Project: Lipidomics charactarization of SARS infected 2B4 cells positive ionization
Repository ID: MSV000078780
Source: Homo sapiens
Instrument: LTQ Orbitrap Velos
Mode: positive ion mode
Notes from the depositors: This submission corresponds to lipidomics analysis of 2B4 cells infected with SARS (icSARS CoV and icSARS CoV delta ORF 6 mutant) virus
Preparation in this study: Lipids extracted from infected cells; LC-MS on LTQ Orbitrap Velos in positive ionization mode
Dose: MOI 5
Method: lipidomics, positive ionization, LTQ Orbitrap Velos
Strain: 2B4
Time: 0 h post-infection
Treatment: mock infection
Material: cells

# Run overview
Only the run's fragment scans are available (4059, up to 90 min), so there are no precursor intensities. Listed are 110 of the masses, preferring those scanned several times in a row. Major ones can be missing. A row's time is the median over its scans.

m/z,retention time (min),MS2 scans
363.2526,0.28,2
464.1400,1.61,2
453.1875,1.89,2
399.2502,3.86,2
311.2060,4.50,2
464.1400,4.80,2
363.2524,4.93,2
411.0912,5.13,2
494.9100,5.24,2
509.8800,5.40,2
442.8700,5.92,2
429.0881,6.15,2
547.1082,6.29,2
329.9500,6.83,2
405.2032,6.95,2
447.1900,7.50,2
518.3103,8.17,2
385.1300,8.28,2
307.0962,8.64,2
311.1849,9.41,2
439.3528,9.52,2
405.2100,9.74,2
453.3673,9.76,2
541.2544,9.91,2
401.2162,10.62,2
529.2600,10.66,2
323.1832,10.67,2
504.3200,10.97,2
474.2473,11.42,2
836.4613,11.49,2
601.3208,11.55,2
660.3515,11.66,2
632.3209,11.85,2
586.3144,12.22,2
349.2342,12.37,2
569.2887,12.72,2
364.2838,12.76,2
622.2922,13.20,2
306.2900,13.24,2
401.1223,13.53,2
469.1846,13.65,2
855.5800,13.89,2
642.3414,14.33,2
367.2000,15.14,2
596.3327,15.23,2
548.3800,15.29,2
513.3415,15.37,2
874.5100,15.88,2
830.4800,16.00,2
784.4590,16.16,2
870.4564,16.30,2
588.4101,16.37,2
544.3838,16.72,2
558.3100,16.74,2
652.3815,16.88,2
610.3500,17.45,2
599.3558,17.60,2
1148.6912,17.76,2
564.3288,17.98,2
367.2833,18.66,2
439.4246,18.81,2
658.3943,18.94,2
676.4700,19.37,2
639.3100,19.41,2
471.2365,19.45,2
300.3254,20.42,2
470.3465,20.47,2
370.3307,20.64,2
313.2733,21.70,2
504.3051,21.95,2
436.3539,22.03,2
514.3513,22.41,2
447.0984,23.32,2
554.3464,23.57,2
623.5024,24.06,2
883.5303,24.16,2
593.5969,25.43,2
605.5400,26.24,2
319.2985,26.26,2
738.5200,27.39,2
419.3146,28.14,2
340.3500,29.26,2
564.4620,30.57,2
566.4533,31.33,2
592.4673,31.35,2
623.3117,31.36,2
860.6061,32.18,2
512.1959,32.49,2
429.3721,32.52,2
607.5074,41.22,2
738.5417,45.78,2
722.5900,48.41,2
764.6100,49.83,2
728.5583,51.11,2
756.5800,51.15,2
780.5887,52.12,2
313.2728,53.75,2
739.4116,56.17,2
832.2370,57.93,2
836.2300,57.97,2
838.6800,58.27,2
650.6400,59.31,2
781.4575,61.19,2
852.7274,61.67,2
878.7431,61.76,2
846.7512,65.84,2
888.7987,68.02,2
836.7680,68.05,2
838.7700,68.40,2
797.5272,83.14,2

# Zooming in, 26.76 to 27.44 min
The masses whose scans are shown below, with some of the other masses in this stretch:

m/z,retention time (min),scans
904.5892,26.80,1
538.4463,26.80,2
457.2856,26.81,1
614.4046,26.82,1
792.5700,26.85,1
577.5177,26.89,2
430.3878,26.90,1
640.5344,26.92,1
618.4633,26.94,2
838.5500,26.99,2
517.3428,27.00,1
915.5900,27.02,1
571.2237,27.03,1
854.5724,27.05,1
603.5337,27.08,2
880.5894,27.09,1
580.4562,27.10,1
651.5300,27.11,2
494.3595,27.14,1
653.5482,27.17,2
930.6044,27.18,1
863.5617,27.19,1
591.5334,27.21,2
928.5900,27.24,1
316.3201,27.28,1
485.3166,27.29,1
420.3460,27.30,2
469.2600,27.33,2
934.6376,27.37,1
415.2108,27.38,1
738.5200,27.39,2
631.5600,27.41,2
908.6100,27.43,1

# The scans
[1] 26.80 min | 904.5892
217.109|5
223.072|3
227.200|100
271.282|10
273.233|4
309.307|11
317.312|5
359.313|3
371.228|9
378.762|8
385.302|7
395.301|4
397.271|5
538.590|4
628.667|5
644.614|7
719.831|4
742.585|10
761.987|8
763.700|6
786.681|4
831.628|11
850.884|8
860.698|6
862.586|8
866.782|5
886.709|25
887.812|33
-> Ion formula probably C47H87NO13P+.
Peak formulas, by exact mass:
- 227.200 C14H27O2+
- 371.228 C16H35O9+
- 395.301 C20H43O7+
- 397.271 C19H42O6P+
- 538.590 C36H76NO+
- 644.614 C46H78N+

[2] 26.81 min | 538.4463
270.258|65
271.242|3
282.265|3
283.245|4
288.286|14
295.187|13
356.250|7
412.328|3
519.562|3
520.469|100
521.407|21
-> Ion formula probably C32H60NO5+. This scan alone may not settle the call.

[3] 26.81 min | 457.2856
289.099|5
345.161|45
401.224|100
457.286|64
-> Ion C28H42O3P+, likely [M+H]+ of C28H41O3P; structure open.
Peak formulas, by exact mass:
- 289.099 C16H18O3P+
- 345.161 C20H26O3P+
- 401.224 C24H34O3P+
- 457.286 C28H42O3P+ precursor
Chance of each structure for C28H41O3P [M+H]+:
- CC(C)(C)c1cc(C(C)(C)C)c2op(O)oc3c(C(C)(C)C)cc(C(C)(C)C)cc3c2c1, p=27%
- not listed, p=73%

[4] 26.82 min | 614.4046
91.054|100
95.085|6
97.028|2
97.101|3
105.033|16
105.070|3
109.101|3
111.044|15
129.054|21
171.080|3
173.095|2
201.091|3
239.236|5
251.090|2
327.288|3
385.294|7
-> Ion C36H56NO7+, likely [M+NH4]+ of C36H52O7; structure open.
Peak formulas, by exact mass:
- 91.054 C7H7+
- 95.085 C7H11+
- 105.033 C7H5O+
- 111.044 C6H7O2+
- 129.054 C6H9O3+
- 239.236 C16H31O+
- 385.294 C22H41O5+

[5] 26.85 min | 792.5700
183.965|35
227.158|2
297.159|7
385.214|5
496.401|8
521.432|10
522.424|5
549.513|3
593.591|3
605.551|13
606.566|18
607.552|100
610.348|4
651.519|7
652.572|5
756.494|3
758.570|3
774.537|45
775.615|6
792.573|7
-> Probably PS 36:0, C42H82NO10P, as [M+H]+. This scan alone may not settle the call.
Peak formulas, by exact mass:
- 496.401 C29H54NO5+
- 521.432 C29H62O5P+
- 605.551 C39H73O4+
- 651.519 C39H71O7+
- 774.537 C42H79O10P+•
- 792.573 C42H83NO10P+ precursor

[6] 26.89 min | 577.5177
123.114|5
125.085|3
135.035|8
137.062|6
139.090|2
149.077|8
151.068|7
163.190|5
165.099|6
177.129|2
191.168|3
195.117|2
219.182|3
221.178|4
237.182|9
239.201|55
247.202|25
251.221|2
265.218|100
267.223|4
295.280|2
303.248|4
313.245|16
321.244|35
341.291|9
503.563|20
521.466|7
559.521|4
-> Ion formula probably C37H69O4+.

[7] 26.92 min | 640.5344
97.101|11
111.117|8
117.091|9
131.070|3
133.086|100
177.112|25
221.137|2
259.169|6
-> Tentatively CCCCCCCCCCCCCCCCCCOCCOCCOCCOCCOCCOCCOCCOCCO or a related isomer (C34H70O9, [M+NH4]+). Likely class: Organooxygen compounds.
Peak formulas, by exact mass:
- 97.101 C7H13+
- 111.117 C8H15+
- 117.091 C6H13O2+
- 259.169 C17H23O2+

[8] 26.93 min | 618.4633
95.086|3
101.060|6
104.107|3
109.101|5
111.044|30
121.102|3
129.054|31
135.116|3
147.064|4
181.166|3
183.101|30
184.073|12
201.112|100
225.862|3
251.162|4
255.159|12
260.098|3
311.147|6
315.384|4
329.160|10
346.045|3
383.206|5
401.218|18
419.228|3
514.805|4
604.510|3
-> Small ions: 129.054 C6H9O3+, 111.044 C6H7O2+, 109.101 C8H13+, 101.060 C5H9O2+. No confident formula. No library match.

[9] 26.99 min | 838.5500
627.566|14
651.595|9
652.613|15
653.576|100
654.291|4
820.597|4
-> Ion formula probably C46H79NO10P+. What was isolated is the M+2 isotope of that ion.

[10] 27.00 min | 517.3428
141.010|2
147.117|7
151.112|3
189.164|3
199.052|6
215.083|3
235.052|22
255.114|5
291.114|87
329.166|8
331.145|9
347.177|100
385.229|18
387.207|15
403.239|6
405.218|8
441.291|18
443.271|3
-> Ion formula probably C31H50O4P+.
Peak formulas, by exact mass:
- 147.117 C11H15+
- 199.052 C9H12O3P+
- 235.052 C12H12O3P+
- 255.114 C13H20O3P+
- 291.114 C16H20O3P+
- 331.145 C19H24O3P+
- 347.177 C20H28O3P+
- 387.207 C23H32O3P+
- 403.239 C24H36O3P+
- 405.218 C23H34O4P+

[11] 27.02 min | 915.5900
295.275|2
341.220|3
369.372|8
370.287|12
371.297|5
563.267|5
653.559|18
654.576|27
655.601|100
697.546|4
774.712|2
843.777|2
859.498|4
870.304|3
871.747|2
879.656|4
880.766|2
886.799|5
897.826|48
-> Tentatively the lipid PI 40:4 (C49H87O13P, [M+H]+). This scan alone may not settle the call.
Peak formulas, by exact mass:
- 369.372 C24H49O2+
- 370.287 C25H38O2+•
- 655.601 C44H79O3+

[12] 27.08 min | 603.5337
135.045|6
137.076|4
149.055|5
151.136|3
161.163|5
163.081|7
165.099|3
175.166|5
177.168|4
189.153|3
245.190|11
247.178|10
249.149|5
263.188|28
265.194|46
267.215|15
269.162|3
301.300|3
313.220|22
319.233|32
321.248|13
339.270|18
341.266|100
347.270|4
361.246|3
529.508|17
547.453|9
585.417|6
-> Ion formula probably C39H71O4+. This scan alone may not settle the call.

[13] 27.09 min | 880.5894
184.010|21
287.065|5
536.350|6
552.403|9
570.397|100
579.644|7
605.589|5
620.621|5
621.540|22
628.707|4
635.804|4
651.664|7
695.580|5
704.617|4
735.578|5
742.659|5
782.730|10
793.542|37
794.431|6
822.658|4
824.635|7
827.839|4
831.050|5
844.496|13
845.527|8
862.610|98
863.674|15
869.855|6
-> Ion formula probably C45H87NO13P+.

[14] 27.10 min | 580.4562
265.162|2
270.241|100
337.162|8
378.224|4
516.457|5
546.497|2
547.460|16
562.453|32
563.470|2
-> Ion formula probably C34H62NO6+. This scan alone may not settle the call.

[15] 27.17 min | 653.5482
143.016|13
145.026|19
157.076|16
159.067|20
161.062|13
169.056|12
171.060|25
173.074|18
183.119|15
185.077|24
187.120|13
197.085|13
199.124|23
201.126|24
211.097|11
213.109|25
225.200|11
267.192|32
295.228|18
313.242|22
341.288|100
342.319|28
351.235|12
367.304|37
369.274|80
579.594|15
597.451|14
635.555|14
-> Ion formula C43H73O4+; adduct and structure open. This scan alone may not settle the call. Much of the strong signal is not assigned to this ion.

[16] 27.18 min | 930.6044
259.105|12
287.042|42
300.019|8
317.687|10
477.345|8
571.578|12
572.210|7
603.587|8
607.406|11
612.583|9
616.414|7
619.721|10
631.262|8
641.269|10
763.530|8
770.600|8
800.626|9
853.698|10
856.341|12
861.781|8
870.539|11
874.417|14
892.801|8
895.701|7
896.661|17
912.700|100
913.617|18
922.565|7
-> Ion formula probably C49H89NO13P+. This scan alone may not settle the call. Much of the strong signal is not assigned to this ion.

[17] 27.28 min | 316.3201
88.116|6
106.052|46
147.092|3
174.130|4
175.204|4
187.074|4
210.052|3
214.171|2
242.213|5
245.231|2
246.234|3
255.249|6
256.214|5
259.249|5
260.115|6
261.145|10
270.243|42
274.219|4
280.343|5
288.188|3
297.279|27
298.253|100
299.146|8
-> Ion formula probably C19H42NO2+.

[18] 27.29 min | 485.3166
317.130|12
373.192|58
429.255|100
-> Ion formula probably C30H46O3P+.
Peak formulas, by exact mass:
- 317.130 C18H22O3P+
- 373.192 C22H30O3P+
- 429.255 C26H38O3P+

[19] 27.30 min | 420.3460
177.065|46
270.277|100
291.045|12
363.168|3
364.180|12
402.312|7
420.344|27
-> Ion formula probably C26H46NO3+.

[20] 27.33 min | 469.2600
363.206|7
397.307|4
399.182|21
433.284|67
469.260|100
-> Precursor loses HCl to 433.284. Candidate ion formulas, none certain: C28H38ClN2O2+, score 0.23. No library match.

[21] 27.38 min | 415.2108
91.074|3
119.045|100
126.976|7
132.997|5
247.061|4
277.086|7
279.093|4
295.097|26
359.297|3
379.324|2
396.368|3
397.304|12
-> Ion formula C24H31O6+; adduct and structure open. This scan alone may not settle the call. Much of the strong signal is not assigned to this ion.

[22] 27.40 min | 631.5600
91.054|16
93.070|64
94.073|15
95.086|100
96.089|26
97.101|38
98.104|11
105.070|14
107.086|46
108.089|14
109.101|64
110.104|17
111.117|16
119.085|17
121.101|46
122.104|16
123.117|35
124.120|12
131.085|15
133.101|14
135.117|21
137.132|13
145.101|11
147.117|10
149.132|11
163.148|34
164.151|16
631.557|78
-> Small ions: 163.148 C12H19+, 149.132 C11H17+, 147.117 C11H15+, 145.101 C11H13+, 137.132 C10H17+, 135.117 C10H15+, 133.101 C10H13+, 131.085 C10H11+, 123.117 C9H15+, 121.101 C9H13+, 119.085 C9H11+, 111.117 C8H15+, 109.101 C8H13+, 107.086 C8H11+, 105.070 C8H9+, 97.101 C7H13+, 95.086 C7H11+, 93.070 C7H9+, 91.054 C7H7+. Possible markers: 91.054 (benzyl or tropylium). Candidate ion formulas, none certain: C36H75N2O6+, score 0.44. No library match.

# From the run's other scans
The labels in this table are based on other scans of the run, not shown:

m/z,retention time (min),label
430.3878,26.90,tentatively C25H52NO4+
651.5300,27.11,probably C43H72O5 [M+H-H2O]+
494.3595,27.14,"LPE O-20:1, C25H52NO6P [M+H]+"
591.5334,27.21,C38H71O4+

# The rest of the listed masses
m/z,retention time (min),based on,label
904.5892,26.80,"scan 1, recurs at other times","tentatively C47H87NO13P+ (perhaps background, or a peak's tail)"
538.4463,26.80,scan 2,tentatively C32H60NO5+
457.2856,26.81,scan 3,probably C28H41O3P [M+H]+
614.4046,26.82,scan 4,probably C36H52O7 [M+NH4]+
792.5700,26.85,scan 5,"likely PS 36:0, C42H82NO10P [M+H]+"
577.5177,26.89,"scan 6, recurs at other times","tentatively C37H69O4+ (perhaps background, or a peak's tail)"
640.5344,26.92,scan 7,"tentatively CCCCCCCCCCCCCCCCCCOCCOCCOCCOCCOCCOCCOCCOCCO or an isomer, C34H70O9 [M+NH4]+, usually a lab contaminant"
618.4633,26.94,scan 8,unknown
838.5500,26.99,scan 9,perhaps an isotope peak of C46H79NO10P+
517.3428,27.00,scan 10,tentatively C31H50O4P+
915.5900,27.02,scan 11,"tentatively PI 40:4, C49H87O13P [M+H]+"
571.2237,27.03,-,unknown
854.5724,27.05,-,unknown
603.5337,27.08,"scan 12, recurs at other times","tentatively C39H71O4+ (perhaps background, or a peak's tail)"
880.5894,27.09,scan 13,tentatively C45H87NO13P+
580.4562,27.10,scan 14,tentatively C34H62NO6+
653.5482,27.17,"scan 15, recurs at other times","probably C43H73O4+ (the spectrum may be mixed) (perhaps background, or a peak's tail)"
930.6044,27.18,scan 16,tentatively C49H89NO13P+ (the spectrum may be mixed)
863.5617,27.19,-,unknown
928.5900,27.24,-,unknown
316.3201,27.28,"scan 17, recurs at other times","tentatively C19H42NO2+ (perhaps background, or a peak's tail)"
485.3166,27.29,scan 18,tentatively C30H46O3P+
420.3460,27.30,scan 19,tentatively C26H46NO3+
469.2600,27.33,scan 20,unknown
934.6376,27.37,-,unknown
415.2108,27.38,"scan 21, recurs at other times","probably C24H31O6+ (the spectrum may be mixed) (perhaps background, or a peak's tail)"
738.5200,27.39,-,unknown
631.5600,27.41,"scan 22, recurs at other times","unknown (perhaps background, or a peak's tail)"
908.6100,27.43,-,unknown